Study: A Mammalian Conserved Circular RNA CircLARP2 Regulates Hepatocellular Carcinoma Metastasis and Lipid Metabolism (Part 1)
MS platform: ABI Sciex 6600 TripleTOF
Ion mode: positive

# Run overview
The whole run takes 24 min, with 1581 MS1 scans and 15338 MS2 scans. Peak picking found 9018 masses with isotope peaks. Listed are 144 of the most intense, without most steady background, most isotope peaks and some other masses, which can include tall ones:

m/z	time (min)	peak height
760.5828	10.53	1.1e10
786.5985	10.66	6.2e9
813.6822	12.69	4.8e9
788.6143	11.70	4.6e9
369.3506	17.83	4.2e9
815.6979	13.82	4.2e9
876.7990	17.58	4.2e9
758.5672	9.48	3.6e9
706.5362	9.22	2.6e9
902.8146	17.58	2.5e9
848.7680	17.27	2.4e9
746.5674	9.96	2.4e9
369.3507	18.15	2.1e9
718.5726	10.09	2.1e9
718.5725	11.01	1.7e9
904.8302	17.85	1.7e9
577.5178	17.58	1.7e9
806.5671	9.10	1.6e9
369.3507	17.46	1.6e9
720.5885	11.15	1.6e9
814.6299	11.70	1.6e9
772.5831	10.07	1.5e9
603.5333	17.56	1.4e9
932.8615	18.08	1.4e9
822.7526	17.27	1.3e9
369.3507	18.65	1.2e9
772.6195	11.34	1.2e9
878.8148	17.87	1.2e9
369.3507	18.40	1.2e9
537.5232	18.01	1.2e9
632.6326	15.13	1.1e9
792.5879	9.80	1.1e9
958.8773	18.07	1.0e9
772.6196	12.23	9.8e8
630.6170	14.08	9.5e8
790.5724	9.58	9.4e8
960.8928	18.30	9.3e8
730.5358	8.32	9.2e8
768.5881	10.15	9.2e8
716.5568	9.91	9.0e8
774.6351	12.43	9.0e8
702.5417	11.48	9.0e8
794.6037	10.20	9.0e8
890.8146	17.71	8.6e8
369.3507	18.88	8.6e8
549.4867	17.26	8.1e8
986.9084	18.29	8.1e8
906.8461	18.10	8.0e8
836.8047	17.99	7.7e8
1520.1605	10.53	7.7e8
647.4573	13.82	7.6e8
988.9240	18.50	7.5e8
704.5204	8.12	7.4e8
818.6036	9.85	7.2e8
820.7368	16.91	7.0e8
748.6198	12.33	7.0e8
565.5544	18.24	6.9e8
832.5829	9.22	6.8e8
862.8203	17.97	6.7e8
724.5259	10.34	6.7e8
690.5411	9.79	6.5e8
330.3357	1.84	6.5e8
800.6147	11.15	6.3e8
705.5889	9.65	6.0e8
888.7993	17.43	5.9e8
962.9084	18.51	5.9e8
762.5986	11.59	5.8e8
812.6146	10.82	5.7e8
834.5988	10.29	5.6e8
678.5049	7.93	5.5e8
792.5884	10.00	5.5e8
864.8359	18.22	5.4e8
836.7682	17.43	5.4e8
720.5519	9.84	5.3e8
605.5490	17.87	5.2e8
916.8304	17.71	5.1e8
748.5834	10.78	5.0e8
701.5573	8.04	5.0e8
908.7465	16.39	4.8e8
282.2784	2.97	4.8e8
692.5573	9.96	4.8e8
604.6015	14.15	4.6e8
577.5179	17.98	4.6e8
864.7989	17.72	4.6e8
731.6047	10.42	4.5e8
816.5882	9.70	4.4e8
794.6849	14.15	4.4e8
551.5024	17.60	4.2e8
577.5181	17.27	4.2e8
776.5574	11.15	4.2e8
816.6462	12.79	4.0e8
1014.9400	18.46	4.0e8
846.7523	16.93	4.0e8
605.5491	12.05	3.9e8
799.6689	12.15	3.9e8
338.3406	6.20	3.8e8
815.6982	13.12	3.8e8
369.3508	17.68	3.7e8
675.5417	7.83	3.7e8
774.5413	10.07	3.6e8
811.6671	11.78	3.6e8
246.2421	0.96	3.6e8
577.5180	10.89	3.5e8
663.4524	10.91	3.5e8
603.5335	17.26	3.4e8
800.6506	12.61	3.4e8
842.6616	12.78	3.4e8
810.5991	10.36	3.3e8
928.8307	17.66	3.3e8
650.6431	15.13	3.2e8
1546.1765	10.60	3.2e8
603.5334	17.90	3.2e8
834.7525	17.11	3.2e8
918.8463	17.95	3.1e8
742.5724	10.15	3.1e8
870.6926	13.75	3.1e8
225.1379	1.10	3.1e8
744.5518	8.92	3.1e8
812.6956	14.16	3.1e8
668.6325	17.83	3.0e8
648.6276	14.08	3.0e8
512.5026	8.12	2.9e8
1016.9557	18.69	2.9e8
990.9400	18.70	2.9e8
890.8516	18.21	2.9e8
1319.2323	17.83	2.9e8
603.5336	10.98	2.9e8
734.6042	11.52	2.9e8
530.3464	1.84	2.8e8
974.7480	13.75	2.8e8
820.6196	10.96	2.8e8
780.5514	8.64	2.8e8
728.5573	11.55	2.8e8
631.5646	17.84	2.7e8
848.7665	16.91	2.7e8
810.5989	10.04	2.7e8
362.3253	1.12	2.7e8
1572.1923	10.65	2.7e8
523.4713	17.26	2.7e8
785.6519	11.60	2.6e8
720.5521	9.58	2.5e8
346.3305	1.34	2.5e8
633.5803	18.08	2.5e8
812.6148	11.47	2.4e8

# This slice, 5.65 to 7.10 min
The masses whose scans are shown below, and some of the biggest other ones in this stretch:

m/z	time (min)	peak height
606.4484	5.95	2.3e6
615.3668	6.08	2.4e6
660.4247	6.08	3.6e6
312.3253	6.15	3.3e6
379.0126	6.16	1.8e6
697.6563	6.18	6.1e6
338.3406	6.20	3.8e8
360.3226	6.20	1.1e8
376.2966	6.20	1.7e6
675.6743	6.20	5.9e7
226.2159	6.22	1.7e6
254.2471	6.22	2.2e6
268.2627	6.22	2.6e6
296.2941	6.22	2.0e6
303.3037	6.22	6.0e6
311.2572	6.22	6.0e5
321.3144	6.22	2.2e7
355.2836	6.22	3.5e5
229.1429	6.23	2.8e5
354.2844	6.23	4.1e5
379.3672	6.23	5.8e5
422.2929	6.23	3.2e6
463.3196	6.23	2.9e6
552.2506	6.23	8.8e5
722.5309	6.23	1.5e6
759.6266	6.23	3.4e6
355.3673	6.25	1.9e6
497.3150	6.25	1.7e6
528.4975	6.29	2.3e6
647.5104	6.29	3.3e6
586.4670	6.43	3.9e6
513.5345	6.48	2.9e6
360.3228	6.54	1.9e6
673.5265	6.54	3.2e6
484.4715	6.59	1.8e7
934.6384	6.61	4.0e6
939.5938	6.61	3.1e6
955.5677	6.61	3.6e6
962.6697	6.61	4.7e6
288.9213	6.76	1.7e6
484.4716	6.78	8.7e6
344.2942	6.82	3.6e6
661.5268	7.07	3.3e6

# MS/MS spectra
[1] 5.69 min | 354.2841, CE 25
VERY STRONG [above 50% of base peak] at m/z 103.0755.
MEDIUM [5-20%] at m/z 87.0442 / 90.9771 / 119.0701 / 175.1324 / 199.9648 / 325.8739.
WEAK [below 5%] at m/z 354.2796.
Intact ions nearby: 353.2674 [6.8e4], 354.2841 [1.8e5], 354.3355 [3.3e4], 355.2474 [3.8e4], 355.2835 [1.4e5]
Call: Tentative composition C17H40NO6+. Estimated probability 0.67.
Possible structures for C17H36O6 [M+NH4]+ (probability): CCCCOCCOCCOCOCCOCCOCCCC, p=33% | other, p=67%
Peak assignments: 175.1324 = C9H19O3+ | 119.0701 = C5H11O3+ | 103.0755 = C5H11O2+ | 87.0442 = C4H7O2+

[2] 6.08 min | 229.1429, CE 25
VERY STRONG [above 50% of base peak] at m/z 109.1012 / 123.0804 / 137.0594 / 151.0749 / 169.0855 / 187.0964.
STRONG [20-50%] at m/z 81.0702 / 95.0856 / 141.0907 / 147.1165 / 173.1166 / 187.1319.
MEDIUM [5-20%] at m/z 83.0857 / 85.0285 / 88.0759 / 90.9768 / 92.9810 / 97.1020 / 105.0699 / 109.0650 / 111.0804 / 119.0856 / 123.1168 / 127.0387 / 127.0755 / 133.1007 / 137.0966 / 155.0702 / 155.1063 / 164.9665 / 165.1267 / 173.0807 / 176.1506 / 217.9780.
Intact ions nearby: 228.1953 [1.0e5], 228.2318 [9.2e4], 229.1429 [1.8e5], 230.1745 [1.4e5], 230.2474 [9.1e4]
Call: Losses from the precursor: C2H2O to 187.1319, C3H6 to 187.0964, C4H8 to 173.0807, CH2O2 + H2O to 165.1267. Fragments with one fitting formula: 155.0702 C8H11O3+, 141.0907 C8H13O2+, 137.0966 C9H13O+, 127.0755 C7H11O2+, 127.0387 C6H7O3+, 123.1168 C9H15+, 123.0804 C8H11O+, 111.0804 C7H11O+, 109.1012 C8H13+, 109.0650 C7H9O+, 95.0856 C7H11+, 85.0285 C4H5O2+, 83.0857 C6H11+, 81.0702 C6H9+.

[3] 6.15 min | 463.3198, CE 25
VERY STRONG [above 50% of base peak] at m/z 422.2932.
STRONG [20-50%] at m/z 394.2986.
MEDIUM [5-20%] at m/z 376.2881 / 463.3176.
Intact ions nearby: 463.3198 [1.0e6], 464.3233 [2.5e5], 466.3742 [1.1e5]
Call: Formula candidates: C23H47N2O5S+ 0.09.

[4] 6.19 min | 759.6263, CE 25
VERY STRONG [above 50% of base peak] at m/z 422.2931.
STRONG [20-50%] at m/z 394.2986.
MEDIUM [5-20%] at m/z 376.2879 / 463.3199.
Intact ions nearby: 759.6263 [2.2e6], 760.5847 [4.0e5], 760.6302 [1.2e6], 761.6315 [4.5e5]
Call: Formula candidates: C43H87N2O6S+ 0.08.

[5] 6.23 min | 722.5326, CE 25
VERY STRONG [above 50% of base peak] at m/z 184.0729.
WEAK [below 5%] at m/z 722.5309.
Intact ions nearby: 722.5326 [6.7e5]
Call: Tentatively the lipid PC 30:0;O (C38H76NO9P, [M+H]+). Estimated probability 0.74.
Peak assignments: 722.5309 = C38H77NO9P+ precursor | 184.0729 = C5H15NO4P+

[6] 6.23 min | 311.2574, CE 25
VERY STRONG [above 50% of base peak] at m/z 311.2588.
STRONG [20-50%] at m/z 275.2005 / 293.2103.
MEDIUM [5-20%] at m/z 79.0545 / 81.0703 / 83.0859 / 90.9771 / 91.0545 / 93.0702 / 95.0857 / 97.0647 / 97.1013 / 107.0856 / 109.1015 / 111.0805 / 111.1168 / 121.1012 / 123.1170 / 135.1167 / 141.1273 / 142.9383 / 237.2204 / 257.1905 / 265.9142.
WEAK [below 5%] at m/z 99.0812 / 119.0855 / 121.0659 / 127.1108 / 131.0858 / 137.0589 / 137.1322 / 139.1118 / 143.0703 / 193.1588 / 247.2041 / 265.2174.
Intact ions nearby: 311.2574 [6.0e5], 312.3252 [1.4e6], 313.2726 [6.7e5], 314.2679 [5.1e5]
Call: Composition C19H35O3+; not identified further. Estimated probability 1.00. Likely class: Glycerolipids.
Peak assignments: 311.2588 = C19H35O3+ precursor | 265.2174 = C17H29O2+ (loss of C2H6O) | 193.1588 = C13H21O+ | 143.0703 = C7H11O3+ | 141.1273 = C9H17O+ | 139.1118 = C9H15O+ | 137.1322 = C10H17+ | 137.0589 = C8H9O2+ | 135.1167 = C10H15+ | 131.0858 = C10H11+ | 123.1170 = C9H15+ | 121.1012 = C9H13+ | 121.0659 = C8H9O+ | 119.0855 = C9H11+ | 111.1168 = C8H15+ | 111.0805 = C7H11O+ | 109.1015 = C8H13+ | 107.0856 = C8H11+ | 99.0812 = C6H11O+ | 97.1013 = C7H13+ | 97.0647 = C6H9O+ | 95.0857 = C7H11+ | 93.0702 = C7H9+ | 91.0545 = C7H7+ | 83.0859 = C6H11+ | 81.0703 = C6H9+ | 79.0545 = C6H7+

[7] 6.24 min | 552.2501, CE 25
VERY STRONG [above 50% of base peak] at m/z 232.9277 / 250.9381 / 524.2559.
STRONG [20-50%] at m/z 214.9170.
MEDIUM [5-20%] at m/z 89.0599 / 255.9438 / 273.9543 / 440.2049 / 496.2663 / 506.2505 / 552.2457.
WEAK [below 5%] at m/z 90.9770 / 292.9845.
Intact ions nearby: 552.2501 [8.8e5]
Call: Losses from the precursor: CO to 524.2559. Fragments with one fitting formula: 89.0599 C4H9O2+.

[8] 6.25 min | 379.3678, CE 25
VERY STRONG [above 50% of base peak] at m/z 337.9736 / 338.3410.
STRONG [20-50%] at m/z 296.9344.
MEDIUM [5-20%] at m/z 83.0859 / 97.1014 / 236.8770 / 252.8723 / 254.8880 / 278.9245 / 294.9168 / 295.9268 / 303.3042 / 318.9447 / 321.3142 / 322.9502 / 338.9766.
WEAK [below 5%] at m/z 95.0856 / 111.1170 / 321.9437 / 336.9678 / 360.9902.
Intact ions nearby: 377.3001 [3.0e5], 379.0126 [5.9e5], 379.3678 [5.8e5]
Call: Tentative composition C24H47N2O+. This ion alone may not settle the call. Some main peaks are unassigned, so the spectrum may be mixed. The spectrum may be mixed.

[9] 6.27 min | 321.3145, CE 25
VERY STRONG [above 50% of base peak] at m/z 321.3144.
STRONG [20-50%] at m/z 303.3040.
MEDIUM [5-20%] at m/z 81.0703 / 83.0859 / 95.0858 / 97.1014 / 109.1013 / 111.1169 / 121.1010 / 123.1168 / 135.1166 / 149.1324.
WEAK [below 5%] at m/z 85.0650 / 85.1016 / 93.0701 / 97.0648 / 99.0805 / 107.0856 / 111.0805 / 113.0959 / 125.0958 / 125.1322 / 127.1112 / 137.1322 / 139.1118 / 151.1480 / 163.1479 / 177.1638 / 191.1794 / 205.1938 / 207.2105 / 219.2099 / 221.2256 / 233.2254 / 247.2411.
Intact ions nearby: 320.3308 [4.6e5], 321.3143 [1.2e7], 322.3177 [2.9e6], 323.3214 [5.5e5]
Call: Composition C22H41O+; not identified further. Estimated probability 1.00. Likely class: Fatty Acyls.
Peak assignments: 321.3144 = C22H41O+ precursor | 303.3040 = C22H39+ (loss of H2O) | 221.2256 = C16H29+ | 207.2105 = C15H27+ | 191.1794 = C14H23+ | 177.1638 = C13H21+ | 163.1479 = C12H19+ | 151.1480 = C11H19+ | 149.1324 = C11H17+ | 139.1118 = C9H15O+ | 137.1322 = C10H17+ | 135.1166 = C10H15+ | 127.1112 = C8H15O+ | 125.1322 = C9H17+ | 125.0958 = C8H13O+ | 123.1168 = C9H15+ | 121.1010 = C9H13+ | 113.0959 = C7H13O+ | 111.1169 = C8H15+ | 111.0805 = C7H11O+ | 109.1013 = C8H13+ | 107.0856 = C8H11+ | 99.0805 = C6H11O+ | 97.1014 = C7H13+ | 97.0648 = C6H9O+ | 95.0858 = C7H11+ | 93.0701 = C7H9+ | 85.1016 = C6H13+ | 85.0650 = C5H9O+ | 83.0859 = C6H11+ | 81.0703 = C6H9+

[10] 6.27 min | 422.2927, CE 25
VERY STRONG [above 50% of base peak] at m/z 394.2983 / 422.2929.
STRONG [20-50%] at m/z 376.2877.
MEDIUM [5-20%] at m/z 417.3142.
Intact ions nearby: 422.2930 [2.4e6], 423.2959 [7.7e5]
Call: Losses from the precursor: CO to 394.2983, CH2O2 to 376.2877. Formula candidates: C21H44NO5S+ 0.65. The first would be C21H43NO5S as [M+H]+. Under C21H44NO5S+: assigned product ions: 394.2983 C20H44NO4S+, 376.2877 C20H42NO3S+.

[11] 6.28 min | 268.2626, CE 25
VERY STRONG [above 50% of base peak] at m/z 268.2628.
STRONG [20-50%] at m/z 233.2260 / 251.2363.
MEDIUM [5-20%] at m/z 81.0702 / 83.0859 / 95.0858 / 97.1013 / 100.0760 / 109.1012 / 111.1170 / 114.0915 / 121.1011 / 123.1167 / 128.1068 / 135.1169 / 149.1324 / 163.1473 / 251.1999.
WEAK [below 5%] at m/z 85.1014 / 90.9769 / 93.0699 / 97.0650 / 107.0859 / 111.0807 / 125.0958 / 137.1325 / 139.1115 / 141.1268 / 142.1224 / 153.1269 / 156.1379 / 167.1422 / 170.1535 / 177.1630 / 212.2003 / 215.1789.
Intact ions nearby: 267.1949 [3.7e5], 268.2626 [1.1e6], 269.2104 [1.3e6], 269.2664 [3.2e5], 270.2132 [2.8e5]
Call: Tentatively the lipid FA 17:1 amide (C17H33NO, [M+H]+). Estimated probability 0.56.
Peak assignments: 268.2628 = C17H34NO+ precursor | 251.2363 = C17H31O+ (loss of NH3) | 233.2260 = C17H29+ (loss of H2O + NH3) | 212.2003 = C13H26NO+ (loss of C4H8) | 170.1535 = C10H20NO+ (loss of C7H14) | 156.1379 = C9H18NO+ | 153.1269 = C10H17O+ | 142.1224 = C8H16NO+ | 141.1268 = C9H17O+ | 139.1115 = C9H15O+ | 137.1325 = C10H17+ | 135.1169 = C10H15+ | 128.1068 = C7H14NO+ | 125.0958 = C8H13O+ | 123.1167 = C9H15+ | 121.1011 = C9H13+ | 114.0915 = C6H12NO+ | 111.1170 = C8H15+ | 111.0807 = C7H11O+ | 109.1012 = C8H13+ | 107.0859 = C8H11+ | 100.0760 = C5H10NO+ | 97.1013 = C7H13+ | 97.0650 = C6H9O+ | 95.0858 = C7H11+ | 93.0699 = C7H9+ | 85.1014 = C6H13+ | 83.0859 = C6H11+ | 81.0702 = C6H9+

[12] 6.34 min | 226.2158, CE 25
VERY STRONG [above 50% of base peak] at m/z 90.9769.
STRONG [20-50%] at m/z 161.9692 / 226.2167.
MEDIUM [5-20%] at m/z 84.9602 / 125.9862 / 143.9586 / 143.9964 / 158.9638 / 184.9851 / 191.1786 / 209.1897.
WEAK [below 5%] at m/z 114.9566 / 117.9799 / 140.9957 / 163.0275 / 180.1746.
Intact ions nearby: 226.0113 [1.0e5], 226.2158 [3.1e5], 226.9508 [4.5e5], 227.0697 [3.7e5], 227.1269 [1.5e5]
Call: Tentative composition C14H28NO+. This scan alone may not settle the call. Some main peaks are unassigned, so the spectrum may be mixed.

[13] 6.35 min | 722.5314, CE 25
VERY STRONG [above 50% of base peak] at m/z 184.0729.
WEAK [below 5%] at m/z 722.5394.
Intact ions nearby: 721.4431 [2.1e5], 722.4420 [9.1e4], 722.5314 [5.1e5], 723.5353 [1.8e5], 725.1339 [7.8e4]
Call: Tentatively the lipid PC 30:0;O (C38H76NO9P, [M+H]+). Estimated probability 0.84.
Peak assignments: 722.5394 = C38H77NO9P+ precursor | 184.0729 = C5H15NO4P+

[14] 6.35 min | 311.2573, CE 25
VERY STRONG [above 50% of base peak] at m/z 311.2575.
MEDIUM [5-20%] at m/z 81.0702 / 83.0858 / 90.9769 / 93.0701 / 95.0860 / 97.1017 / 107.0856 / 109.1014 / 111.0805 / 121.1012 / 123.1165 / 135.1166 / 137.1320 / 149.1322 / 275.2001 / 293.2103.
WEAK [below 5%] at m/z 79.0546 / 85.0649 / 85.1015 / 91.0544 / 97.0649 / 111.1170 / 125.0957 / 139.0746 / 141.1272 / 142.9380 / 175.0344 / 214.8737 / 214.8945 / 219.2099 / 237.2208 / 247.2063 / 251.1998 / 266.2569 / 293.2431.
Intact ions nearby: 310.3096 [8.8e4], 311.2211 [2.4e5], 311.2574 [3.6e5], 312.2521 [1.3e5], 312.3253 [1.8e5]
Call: Composition C19H35O3+; not identified further. Estimated probability 1.00. Likely class: Glycerolipids. Possibly formed in the source.
Peak assignments: 311.2575 = C19H35O3+ precursor | 247.2063 = C17H27O+ | 237.2208 = C16H29O+ (loss of C3H6O2) | 149.1322 = C11H17+ | 141.1272 = C9H17O+ | 139.0746 = C8H11O2+ | 137.1320 = C10H17+ | 135.1166 = C10H15+ | 125.0957 = C8H13O+ | 123.1165 = C9H15+ | 121.1012 = C9H13+ | 111.1170 = C8H15+ | 111.0805 = C7H11O+ | 109.1014 = C8H13+ | 107.0856 = C8H11+ | 97.1017 = C7H13+ | 97.0649 = C6H9O+ | 95.0860 = C7H11+ | 93.0701 = C7H9+ | 91.0544 = C7H7+ | 85.1015 = C6H13+ | 85.0649 = C5H9O+ | 83.0858 = C6H11+ | 81.0702 = C6H9+ | 79.0546 = C6H7+

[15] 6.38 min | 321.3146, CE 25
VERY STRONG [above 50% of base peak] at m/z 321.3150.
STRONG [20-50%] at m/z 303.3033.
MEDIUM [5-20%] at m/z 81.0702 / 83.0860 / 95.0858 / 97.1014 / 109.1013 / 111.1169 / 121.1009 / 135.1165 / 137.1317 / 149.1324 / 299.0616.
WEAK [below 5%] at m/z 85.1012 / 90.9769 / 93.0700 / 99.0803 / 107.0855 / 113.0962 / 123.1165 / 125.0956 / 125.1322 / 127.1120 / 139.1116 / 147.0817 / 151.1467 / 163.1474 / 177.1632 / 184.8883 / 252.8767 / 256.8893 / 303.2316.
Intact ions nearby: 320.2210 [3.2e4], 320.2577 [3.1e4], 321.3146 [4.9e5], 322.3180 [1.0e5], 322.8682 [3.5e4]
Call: Composition C22H41O+; not identified further. Estimated probability 1.00. Likely class: Fatty Acyls.
Peak assignments: 321.3150 = C22H41O+ precursor | 177.1632 = C13H21+ | 163.1474 = C12H19+ | 149.1324 = C11H17+ | 139.1116 = C9H15O+ | 137.1317 = C10H17+ | 135.1165 = C10H15+ | 127.1120 = C8H15O+ | 125.1322 = C9H17+ | 125.0956 = C8H13O+ | 123.1165 = C9H15+ | 121.1009 = C9H13+ | 113.0962 = C7H13O+ | 111.1169 = C8H15+ | 109.1013 = C8H13+ | 107.0855 = C8H11+ | 99.0803 = C6H11O+ | 97.1014 = C7H13+ | 95.0858 = C7H11+ | 93.0700 = C7H9+ | 85.1012 = C6H13+ | 83.0860 = C6H11+ | 81.0702 = C6H9+

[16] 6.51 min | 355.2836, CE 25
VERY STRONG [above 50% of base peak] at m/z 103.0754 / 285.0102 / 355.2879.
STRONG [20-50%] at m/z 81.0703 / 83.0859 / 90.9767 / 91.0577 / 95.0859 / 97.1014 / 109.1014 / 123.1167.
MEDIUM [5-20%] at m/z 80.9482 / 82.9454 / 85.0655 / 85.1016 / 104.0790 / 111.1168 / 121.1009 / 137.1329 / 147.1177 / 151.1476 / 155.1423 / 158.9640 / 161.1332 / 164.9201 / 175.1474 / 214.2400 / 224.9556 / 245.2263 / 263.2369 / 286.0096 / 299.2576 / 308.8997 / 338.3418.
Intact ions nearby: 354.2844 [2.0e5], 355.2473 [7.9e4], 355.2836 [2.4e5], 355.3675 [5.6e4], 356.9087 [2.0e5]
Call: Fragments with one fitting formula: 137.1329 C10H17+, 123.1167 C9H15+, 121.1009 C9H13+, 111.1168 C8H15+, 109.1014 C8H13+, 103.0754 C5H11O2+, 97.1014 C7H13+, 95.0859 C7H11+, 85.1016 C6H13+, 83.0859 C6H11+, 81.0703 C6H9+.

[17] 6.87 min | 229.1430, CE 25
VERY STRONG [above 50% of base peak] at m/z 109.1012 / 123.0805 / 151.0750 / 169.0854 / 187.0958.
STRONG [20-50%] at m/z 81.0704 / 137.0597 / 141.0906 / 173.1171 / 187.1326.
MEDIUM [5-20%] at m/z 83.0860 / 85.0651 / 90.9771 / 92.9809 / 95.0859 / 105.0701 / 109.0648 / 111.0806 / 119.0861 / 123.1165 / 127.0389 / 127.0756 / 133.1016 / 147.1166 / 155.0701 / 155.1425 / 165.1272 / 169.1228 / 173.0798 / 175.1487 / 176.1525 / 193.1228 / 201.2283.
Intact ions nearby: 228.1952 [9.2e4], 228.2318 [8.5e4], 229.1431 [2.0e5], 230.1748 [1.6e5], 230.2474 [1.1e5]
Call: Losses from the precursor: C2H2O to 187.1326, C3H6 to 187.0958, C6H10O4 to 83.0860. Fragments with one fitting formula: 173.1171 C9H17O3+, 169.1228 C10H17O2+, 165.1272 C11H17O+, 155.0701 C8H11O3+, 127.0756 C7H11O2+, 127.0389 C6H7O3+, 123.1165 C9H15+, 123.0805 C8H11O+, 111.0806 C7H11O+, 109.1012 C8H13+, 109.0648 C7H9O+, 95.0859 C7H11+, 85.0651 C5H9O+, 83.0860 C6H11+, 81.0704 C6H9+.

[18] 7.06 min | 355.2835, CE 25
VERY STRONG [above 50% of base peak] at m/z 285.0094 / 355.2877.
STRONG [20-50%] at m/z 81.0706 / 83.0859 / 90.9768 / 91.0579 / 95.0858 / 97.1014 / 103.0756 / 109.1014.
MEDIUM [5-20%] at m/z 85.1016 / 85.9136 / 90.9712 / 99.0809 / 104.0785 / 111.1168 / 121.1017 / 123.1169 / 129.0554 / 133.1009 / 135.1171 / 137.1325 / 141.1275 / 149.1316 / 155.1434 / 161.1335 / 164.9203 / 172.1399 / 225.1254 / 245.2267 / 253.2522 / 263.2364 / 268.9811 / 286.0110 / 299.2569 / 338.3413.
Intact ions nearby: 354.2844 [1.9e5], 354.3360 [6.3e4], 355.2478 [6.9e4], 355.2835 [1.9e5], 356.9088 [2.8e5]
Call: Fragments with one fitting formula: 155.1434 C10H19O+, 141.1275 C9H17O+, 137.1325 C10H17+, 135.1171 C10H15+, 133.1009 C10H13+, 123.1169 C9H15+, 121.1017 C9H13+, 111.1168 C8H15+, 109.1014 C8H13+, 103.0756 C5H11O2+, 99.0809 C6H11O+, 97.1014 C7H13+, 95.0858 C7H11+, 85.1016 C6H13+, 83.0859 C6H11+.

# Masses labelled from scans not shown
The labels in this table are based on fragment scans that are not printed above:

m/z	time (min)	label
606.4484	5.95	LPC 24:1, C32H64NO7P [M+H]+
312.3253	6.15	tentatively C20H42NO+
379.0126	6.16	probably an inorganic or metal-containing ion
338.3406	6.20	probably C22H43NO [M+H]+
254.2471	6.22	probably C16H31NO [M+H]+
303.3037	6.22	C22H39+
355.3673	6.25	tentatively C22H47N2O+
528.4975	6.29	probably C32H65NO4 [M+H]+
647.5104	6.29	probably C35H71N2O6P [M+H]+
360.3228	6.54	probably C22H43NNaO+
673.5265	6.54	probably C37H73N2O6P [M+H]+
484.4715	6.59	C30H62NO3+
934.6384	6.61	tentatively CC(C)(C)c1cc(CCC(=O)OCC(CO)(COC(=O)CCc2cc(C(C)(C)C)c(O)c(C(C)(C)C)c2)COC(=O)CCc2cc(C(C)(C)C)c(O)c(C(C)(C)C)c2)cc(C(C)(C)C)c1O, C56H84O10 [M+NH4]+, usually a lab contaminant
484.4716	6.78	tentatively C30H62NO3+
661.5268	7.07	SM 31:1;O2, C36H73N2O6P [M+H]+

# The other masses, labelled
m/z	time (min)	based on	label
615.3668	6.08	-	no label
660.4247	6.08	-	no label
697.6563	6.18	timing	probably [2M+Na]+ of the molecule that gives 338.3406 (C22H43NO)
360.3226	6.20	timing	probably [M+Na]+ of the molecule that gives 338.3406 (C22H43NO)
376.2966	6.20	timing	probably [M+K]+ of the molecule that gives 338.3406 (C22H43NO)
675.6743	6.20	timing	probably [2M+H]+ of the molecule that gives 338.3406 (C22H43NO)
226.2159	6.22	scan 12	tentatively C14H28NO+ (the spectrum may be mixed)
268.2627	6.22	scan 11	tentatively FA 17:1 amide, C17H33NO [M+H]+, usually a lab contaminant
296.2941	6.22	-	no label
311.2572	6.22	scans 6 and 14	C19H35O3+
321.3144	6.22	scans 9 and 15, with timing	probably [M+H-NH3]+ of the molecule that gives 338.3406 (C22H43NO)
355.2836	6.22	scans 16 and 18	no label
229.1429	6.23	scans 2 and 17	no label
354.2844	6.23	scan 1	tentatively C17H40NO6+
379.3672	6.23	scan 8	tentatively C24H47N2O+ (the spectrum may be mixed)
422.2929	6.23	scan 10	no label
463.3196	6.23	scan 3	no label
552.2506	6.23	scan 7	no label
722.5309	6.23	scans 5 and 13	tentatively PC 30:0;O, C38H76NO9P [M+H]+
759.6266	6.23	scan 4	no label
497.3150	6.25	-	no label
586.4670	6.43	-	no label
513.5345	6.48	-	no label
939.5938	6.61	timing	probably [M+Na]+ of the molecule that gives 934.6384 (C56H84O10), usually a lab contaminant
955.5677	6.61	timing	probably [M+K]+ of the molecule that gives 934.6384 (C56H84O10), usually a lab contaminant
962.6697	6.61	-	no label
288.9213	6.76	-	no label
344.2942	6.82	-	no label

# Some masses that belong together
- At 6.20 min, 6 masses probably come from one molecule, C22H43NO: 338.3406 [M+H]+, 360.3226 [M+Na]+, 376.2966 [M+K]+, 675.6743 [2M+H]+, 697.6563 [2M+Na]+ and 321.3144 [M+H-NH3]+.
- At 6.61 min, 3 masses probably come from one molecule, tentatively CC(C)(C)c1cc(CCC(=O)OCC(CO)(COC(=O)CCc2cc(C(C)(C)C)c(O)c(C(C)(C)C)c2)COC(=O)CCc2cc(C(C)(C)C)c(O)c(C(C)(C)C)c2)cc(C(C)(C)C)c1O (C56H84O10), usually a lab contaminant: 934.6384 [M+NH4]+, 939.5938 [M+Na]+ and 955.5677 [M+K]+.